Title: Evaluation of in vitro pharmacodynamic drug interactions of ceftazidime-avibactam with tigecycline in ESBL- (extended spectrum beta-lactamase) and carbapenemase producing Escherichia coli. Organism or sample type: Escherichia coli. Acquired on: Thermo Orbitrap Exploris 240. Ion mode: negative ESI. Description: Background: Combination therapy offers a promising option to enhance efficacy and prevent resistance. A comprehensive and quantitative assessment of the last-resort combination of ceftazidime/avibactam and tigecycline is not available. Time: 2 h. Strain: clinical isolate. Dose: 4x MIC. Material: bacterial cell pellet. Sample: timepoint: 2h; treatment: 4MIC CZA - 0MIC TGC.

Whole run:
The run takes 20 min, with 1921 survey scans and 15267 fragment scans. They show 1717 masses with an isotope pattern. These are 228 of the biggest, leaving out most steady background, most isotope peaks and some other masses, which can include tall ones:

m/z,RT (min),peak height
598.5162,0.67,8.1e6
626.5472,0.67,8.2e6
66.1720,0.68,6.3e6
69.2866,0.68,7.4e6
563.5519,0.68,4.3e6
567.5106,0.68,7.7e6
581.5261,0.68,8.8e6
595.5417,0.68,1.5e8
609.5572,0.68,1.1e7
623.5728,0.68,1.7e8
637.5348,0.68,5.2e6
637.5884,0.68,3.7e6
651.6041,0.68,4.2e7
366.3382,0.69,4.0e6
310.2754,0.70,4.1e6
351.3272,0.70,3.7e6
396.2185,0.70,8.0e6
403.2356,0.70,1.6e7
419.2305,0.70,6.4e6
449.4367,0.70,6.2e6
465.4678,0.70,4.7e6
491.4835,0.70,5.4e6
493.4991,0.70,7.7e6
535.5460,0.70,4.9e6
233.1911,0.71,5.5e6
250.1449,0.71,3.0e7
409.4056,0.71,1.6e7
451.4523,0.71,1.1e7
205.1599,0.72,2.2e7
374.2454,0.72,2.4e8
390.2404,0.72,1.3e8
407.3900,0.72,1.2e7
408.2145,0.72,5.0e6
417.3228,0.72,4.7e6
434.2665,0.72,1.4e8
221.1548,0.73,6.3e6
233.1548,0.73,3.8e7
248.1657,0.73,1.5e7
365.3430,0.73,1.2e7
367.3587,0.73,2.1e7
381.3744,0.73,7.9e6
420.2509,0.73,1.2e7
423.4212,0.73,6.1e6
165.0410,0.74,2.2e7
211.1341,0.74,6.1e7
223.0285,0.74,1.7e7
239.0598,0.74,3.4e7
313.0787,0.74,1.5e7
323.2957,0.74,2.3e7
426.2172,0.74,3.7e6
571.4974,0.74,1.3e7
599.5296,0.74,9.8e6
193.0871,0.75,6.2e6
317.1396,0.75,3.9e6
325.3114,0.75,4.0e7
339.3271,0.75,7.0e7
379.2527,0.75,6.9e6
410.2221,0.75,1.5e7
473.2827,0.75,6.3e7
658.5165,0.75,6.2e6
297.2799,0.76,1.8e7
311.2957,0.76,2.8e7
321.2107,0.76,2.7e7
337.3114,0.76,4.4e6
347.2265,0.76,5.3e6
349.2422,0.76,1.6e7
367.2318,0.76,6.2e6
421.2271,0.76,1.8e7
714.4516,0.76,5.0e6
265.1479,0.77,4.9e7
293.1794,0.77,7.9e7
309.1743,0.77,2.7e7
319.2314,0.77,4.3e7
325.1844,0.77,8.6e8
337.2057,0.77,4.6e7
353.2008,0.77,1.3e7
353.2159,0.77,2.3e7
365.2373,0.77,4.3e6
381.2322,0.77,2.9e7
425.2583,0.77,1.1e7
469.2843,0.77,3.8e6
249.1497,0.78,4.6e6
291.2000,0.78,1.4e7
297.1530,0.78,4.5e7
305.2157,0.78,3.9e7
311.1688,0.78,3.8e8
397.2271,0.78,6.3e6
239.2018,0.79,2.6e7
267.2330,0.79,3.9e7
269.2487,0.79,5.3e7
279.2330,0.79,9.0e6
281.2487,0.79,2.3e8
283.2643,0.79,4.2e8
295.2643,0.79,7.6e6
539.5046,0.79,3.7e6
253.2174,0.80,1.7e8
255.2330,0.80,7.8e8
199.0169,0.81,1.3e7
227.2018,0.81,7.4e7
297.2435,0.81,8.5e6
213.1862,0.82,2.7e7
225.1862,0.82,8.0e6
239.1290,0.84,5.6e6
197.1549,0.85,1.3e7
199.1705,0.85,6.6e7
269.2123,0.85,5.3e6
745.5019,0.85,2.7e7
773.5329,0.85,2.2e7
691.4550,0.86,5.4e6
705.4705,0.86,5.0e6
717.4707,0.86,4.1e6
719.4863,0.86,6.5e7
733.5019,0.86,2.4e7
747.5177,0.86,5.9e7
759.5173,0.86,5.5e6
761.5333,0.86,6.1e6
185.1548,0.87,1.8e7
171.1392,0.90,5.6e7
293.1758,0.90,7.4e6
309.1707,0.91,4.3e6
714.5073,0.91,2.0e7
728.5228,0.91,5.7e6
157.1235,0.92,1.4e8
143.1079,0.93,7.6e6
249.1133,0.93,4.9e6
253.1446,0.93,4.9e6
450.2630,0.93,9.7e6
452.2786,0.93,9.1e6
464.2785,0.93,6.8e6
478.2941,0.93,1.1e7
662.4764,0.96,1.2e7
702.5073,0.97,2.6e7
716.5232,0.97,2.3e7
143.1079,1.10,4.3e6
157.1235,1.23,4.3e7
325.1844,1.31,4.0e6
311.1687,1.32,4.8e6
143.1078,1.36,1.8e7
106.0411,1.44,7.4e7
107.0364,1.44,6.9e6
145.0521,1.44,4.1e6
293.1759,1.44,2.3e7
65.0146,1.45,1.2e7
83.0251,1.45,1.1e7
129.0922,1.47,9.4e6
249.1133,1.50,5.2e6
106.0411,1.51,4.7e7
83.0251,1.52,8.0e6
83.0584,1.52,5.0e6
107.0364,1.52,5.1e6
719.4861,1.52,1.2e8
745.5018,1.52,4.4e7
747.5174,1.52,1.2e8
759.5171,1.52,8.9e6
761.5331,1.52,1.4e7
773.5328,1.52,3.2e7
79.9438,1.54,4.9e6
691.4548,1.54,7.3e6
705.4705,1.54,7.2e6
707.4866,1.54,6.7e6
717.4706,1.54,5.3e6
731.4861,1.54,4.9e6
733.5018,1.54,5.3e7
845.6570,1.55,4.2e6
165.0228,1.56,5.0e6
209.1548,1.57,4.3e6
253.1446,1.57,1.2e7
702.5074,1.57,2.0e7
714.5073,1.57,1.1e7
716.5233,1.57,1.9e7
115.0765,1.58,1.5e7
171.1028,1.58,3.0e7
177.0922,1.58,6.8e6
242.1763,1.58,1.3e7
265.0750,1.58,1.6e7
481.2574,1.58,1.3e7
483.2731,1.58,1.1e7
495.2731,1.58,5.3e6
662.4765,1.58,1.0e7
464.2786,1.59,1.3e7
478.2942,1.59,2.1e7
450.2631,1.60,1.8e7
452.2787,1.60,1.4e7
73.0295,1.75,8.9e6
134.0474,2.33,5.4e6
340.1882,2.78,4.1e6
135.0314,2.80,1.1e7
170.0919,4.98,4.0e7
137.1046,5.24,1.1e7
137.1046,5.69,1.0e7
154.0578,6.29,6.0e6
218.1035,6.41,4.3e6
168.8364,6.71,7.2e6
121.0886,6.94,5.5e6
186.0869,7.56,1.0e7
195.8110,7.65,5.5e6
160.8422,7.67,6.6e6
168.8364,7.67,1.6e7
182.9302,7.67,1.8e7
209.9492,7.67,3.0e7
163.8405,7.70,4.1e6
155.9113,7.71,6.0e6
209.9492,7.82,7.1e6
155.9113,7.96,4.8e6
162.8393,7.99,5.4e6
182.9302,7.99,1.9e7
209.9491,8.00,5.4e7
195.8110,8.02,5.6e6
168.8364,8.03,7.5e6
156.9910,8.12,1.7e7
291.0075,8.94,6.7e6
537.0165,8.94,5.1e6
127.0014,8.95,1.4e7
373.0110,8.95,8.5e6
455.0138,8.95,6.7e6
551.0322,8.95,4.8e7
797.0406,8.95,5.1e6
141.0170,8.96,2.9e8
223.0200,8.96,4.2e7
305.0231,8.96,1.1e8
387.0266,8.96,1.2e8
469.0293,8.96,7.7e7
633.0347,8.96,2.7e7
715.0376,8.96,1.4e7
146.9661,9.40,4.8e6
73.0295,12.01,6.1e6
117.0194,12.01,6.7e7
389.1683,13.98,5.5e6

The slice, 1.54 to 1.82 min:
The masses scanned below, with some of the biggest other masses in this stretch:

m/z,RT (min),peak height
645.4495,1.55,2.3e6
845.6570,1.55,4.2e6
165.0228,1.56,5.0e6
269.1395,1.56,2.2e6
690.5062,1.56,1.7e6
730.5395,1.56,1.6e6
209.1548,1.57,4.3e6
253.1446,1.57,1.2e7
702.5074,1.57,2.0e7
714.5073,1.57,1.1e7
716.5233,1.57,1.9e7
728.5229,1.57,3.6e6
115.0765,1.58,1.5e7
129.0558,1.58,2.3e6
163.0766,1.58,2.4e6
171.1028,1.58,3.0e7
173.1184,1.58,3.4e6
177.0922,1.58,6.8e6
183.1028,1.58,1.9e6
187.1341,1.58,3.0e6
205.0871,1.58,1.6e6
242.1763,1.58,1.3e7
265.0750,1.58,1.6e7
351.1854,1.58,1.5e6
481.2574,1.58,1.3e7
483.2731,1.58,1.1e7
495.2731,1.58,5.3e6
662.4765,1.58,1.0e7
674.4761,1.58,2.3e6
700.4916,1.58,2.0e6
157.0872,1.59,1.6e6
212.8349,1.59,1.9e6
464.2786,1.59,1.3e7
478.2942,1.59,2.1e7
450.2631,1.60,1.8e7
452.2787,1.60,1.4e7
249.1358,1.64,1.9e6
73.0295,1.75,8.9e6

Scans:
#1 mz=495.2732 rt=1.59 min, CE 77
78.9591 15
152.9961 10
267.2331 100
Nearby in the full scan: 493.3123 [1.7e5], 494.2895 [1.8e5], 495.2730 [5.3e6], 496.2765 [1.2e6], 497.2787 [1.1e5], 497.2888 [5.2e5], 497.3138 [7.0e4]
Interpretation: Level 3: LPG 17:1 | C23H45O9P | [M-H]-.
Assigned peaks:
  m/z 78.9591 O3P-
  m/z 152.9961 C3H6O5P-
  m/z 267.2331 C17H31O2-

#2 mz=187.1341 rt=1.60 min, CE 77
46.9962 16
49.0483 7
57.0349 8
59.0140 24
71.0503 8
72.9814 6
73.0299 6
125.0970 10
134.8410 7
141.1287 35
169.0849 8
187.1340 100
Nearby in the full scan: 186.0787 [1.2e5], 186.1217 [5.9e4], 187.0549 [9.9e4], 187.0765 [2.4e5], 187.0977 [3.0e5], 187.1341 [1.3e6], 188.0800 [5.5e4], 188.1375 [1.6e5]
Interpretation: Ion formula C10H19O3-; adduct and structure open. (p = 1.00).
Assigned peaks:
  m/z 57.0349 C3H5O-
  m/z 59.0140 C2H3O2-
  m/z 71.0503 C4H7O-
  m/z 73.0299 C3H5O2-
  m/z 125.0970 C8H13O-
  m/z 141.1287 C9H17O-
  m/z 187.1340 C10H19O3- precursor

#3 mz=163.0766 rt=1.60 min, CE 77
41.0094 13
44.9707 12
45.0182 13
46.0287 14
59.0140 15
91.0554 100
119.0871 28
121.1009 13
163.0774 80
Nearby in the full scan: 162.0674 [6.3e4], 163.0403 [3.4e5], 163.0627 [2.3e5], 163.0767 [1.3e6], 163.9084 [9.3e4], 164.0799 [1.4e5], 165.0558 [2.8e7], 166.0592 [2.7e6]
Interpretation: [M-H]- of C10H12O2; best candidate, uncertain: 4-phenylbutyric acid, O=C(O)CCCc1ccccc1. (p = 0.61).
Assigned peaks:
  m/z 59.0140 C2H3O2-
  m/z 91.0554 C7H7-
  m/z 119.0871 C9H11-
  m/z 163.0774 C10H11O2- precursor
Candidates for C10H12O2 [M-H]-, with the chance of each:
  4-phenylbutyric acid, O=C(O)CCCc1ccccc1 (0.61)
  something else (0.39)

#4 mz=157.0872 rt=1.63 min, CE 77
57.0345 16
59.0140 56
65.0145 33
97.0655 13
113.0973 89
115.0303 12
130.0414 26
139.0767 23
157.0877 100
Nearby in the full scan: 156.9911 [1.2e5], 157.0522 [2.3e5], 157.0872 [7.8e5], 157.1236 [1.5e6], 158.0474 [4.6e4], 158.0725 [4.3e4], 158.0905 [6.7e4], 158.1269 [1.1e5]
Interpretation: Ion formula C8H13O3-; adduct and structure open. (p = 1.00).
Assigned peaks:
  m/z 57.0345 C3H5O-
  m/z 59.0140 C2H3O2-
  m/z 97.0655 C6H9O-
  m/z 113.0973 C7H13O-
  m/z 139.0767 C8H11O2-
  m/z 157.0877 C8H13O3- precursor

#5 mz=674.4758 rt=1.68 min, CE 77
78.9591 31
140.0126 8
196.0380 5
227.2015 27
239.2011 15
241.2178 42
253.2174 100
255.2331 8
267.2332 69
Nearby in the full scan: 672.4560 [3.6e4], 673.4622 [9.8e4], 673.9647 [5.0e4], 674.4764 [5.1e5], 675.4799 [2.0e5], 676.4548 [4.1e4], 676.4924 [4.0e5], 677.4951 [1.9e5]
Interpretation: PE 31:1, C36H70NO8P, [M-H]-; phosphatidylethanolamine by its class-specific fragments. Sum composition; the individual chains are not resolved.
Assigned peaks:
  m/z 78.9591 O3P-
  m/z 140.0126 C2H7NO4P-
  m/z 196.0380 C5H11NO5P-
  m/z 227.2015 C14H27O2-
  m/z 239.2011 C15H27O2-
  m/z 241.2178 C15H29O2-
  m/z 253.2174 C16H29O2-
  m/z 255.2331 C16H31O2-
  m/z 267.2332 C17H31O2-

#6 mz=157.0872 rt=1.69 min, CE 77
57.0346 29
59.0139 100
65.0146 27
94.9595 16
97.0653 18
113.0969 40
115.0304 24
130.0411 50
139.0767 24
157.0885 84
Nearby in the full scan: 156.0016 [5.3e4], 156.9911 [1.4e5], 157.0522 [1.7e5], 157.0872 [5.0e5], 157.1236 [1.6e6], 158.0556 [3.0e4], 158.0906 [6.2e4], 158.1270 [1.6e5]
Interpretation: Ion formula C8H13O3-; adduct and structure open. (p = 1.00).
Assigned peaks:
  m/z 57.0346 C3H5O-
  m/z 59.0139 C2H3O2-
  m/z 97.0653 C6H9O-
  m/z 113.0969 C7H13O-
  m/z 139.0767 C8H11O2-
  m/z 157.0885 C8H13O3- precursor

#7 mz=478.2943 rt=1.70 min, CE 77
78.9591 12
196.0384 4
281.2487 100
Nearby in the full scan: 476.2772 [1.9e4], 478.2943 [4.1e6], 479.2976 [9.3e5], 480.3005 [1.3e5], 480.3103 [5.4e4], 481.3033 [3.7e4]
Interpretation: [M-H]- of LPE 18:1, C23H46NO7P (rule-based lipid annotation).
Assigned peaks:
  m/z 78.9591 O3P-
  m/z 196.0384 C5H11NO5P-
  m/z 281.2487 C18H33O2-

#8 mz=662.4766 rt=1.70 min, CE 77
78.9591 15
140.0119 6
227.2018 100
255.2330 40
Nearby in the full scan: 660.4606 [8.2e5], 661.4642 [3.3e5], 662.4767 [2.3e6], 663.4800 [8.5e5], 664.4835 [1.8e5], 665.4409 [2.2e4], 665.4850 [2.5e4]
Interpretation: phosphatidylethanolamine; PE 14:0_16:0; C35H70NO8P; [M-H]-. The spectrum gives chain length, not branching or attachment site.
Assigned peaks:
  m/z 78.9591 O3P-
  m/z 140.0119 C2H7NO4P-
  m/z 227.2018 C14H27O2-
  m/z 255.2330 C16H31O2-

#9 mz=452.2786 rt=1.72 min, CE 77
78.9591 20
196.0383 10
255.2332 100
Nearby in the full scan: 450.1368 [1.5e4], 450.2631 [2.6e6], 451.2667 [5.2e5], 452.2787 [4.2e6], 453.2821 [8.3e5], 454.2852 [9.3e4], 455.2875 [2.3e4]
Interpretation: LPE 16:0, C21H44NO7P, [M-H]-; lysophosphatidylethanolamine by its class-specific fragments.
Assigned peaks:
  m/z 78.9591 O3P-
  m/z 196.0383 C5H11NO5P-
  m/z 255.2332 C16H31O2-

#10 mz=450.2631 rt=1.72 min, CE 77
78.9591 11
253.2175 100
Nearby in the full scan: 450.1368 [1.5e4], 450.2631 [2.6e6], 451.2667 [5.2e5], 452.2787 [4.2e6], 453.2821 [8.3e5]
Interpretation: Lipid: LPE 16:1 (C21H42NO7P, [M-H]-).
Assigned peaks:
  m/z 78.9591 O3P-
  m/z 253.2175 C16H29O2-

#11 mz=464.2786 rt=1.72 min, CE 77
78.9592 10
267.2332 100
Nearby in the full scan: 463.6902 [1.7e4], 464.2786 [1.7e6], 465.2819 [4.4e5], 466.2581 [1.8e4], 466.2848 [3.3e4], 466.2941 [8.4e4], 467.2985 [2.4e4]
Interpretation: lysophosphatidylethanolamine; LPE 17:1; C22H44NO7P; [M-H]-. The chain is known only by its carbons and double bonds.
Assigned peaks:
  m/z 78.9592 O3P-
  m/z 267.2332 C17H31O2-

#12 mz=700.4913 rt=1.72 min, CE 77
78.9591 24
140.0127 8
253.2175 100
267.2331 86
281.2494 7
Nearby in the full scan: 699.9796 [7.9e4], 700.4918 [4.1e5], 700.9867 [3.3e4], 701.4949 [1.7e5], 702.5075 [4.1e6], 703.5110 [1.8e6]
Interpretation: Fragments are those of a phosphatidylethanolamine. Mass fits PE 16:1_17:1, C38H72NO8P, as [M-H]-.
Assigned peaks:
  m/z 78.9591 O3P-
  m/z 140.0127 C2H7NO4P-
  m/z 253.2175 C16H29O2-
  m/z 267.2331 C17H31O2-
  m/z 281.2494 C18H33O2-

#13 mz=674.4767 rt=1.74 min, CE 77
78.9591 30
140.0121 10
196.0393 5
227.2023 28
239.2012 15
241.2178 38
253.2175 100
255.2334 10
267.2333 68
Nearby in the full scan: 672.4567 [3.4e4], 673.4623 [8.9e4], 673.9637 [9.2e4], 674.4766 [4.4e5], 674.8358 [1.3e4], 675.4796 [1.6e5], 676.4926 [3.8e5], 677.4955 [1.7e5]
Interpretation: Level 3: PE 31:1 | C36H70NO8P | [M-H]-.
Assigned peaks:
  m/z 78.9591 O3P-
  m/z 140.0121 C2H7NO4P-
  m/z 227.2023 C14H27O2-
  m/z 239.2012 C15H27O2-
  m/z 241.2178 C15H29O2-
  m/z 253.2175 C16H29O2-
  m/z 255.2334 C16H31O2-
  m/z 267.2333 C17H31O2-

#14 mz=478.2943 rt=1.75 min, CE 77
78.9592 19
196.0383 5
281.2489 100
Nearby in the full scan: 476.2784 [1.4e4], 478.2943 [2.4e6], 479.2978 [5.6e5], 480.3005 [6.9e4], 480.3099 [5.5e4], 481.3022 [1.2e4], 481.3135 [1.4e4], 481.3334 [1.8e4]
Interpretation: [M-H]- of LPE 18:1, C23H46NO7P (rule-based lipid annotation).
Assigned peaks:
  m/z 78.9592 O3P-
  m/z 196.0383 C5H11NO5P-
  m/z 281.2489 C18H33O2-

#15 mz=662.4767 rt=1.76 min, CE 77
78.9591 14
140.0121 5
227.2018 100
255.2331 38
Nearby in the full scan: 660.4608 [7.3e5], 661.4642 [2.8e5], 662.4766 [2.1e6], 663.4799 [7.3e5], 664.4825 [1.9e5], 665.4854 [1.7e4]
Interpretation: The fragments point to phosphatidylethanolamine: PE 14:0_16:0, C35H70NO8P, [M-H]-. The spectrum gives chain length, not branching or attachment site.
Assigned peaks:
  m/z 78.9591 O3P-
  m/z 140.0121 C2H7NO4P-
  m/z 227.2018 C14H27O2-
  m/z 255.2331 C16H31O2-

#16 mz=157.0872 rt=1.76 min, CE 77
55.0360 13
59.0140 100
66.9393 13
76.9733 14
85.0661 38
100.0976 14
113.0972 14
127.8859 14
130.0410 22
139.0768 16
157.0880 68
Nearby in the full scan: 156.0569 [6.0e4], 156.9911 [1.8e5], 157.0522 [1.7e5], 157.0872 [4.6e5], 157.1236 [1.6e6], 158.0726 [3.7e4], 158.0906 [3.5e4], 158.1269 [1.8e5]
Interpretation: Ion C8H13O3-, likely [M-H]- of C8H14O3; structure open. (p = 0.96).
Assigned peaks:
  m/z 59.0140 C2H3O2-
  m/z 85.0661 C5H9O-
  m/z 113.0972 C7H13O-
  m/z 139.0768 C8H11O2-
  m/z 157.0880 C8H13O3- precursor
Candidates for C8H14O3 [M-H]-, with the chance of each:
  5-Oxooctanoic acid, CCCC(=O)CCCC(=O)O (0.49)
  4-ethyl-5-oxohexanoic acid, CCC(CCC(=O)O)C(C)=O (0.03)
  6-methyl-5-oxoheptanoic acid, CC(C)C(=O)CCCC(=O)O (0.03)
  something else (0.45)

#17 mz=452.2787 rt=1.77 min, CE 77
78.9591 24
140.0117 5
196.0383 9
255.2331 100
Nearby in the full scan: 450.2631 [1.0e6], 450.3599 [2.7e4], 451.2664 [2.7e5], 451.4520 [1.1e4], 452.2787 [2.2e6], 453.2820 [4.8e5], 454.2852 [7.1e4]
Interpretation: [M-H]- of LPE 16:0, C21H44NO7P (rule-based lipid annotation). The spectrum gives chain length, not branching or attachment site.
Assigned peaks:
  m/z 78.9591 O3P-
  m/z 140.0117 C2H7NO4P-
  m/z 196.0383 C5H11NO5P-
  m/z 255.2331 C16H31O2-

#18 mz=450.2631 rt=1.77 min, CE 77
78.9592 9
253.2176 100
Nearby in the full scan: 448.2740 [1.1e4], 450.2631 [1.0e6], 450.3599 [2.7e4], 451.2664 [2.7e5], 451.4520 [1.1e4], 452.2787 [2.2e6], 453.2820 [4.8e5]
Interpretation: [M-H]- of LPE 16:1, C21H42NO7P (rule-based lipid annotation).
Assigned peaks:
  m/z 78.9592 O3P-
  m/z 253.2176 C16H29O2-

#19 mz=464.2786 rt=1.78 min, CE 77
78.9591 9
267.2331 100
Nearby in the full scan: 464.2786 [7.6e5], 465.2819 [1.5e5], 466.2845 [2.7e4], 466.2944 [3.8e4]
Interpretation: lysophosphatidylethanolamine; LPE 17:1; C22H44NO7P; [M-H]-. Double-bond position and branching are not determined.
Assigned peaks:
  m/z 78.9591 O3P-
  m/z 267.2331 C17H31O2-

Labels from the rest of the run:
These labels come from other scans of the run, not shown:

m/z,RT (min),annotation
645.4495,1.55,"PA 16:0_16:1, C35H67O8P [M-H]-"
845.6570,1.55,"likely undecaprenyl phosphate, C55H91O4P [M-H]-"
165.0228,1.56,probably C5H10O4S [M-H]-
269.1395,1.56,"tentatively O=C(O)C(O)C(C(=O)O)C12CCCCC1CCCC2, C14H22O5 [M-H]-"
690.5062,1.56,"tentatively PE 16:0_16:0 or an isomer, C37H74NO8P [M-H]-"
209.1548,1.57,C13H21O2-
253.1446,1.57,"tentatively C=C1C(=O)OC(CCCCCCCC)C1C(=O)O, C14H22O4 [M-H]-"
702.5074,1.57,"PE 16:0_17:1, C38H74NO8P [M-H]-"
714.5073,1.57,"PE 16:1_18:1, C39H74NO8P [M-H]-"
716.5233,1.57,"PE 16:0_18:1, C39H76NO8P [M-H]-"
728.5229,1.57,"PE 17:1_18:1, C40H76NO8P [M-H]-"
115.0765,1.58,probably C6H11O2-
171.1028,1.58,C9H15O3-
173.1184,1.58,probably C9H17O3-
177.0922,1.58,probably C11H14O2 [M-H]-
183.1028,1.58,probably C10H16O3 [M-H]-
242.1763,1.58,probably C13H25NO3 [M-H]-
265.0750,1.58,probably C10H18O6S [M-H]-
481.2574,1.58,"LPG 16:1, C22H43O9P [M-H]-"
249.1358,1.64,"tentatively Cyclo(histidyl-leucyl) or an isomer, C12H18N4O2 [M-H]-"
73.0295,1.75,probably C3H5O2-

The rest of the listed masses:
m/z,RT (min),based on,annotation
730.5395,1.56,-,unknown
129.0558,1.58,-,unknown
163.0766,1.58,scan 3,"tentatively 4-phenylbutyric acid, C10H12O2 [M-H]-"
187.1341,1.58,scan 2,C10H19O3-
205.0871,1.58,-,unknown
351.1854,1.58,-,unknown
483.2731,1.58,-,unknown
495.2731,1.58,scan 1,"LPG 17:1, C23H45O9P [M-H]-"
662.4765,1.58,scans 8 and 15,"PE 14:0_16:0, C35H70NO8P [M-H]-"
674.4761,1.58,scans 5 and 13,"PE 31:1, C36H70NO8P [M-H]-"
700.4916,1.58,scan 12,"PE 16:1_17:1, C38H72NO8P [M-H]-"
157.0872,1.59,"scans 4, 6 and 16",probably C8H14O3 [M-H]-
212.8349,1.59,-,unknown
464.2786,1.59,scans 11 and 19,"LPE 17:1, C22H44NO7P [M-H]-"
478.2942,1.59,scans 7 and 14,"LPE 18:1, C23H46NO7P [M-H]-"
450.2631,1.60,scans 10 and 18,"LPE 16:1, C21H42NO7P [M-H]-"
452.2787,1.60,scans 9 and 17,"LPE 16:0, C21H44NO7P [M-H]-"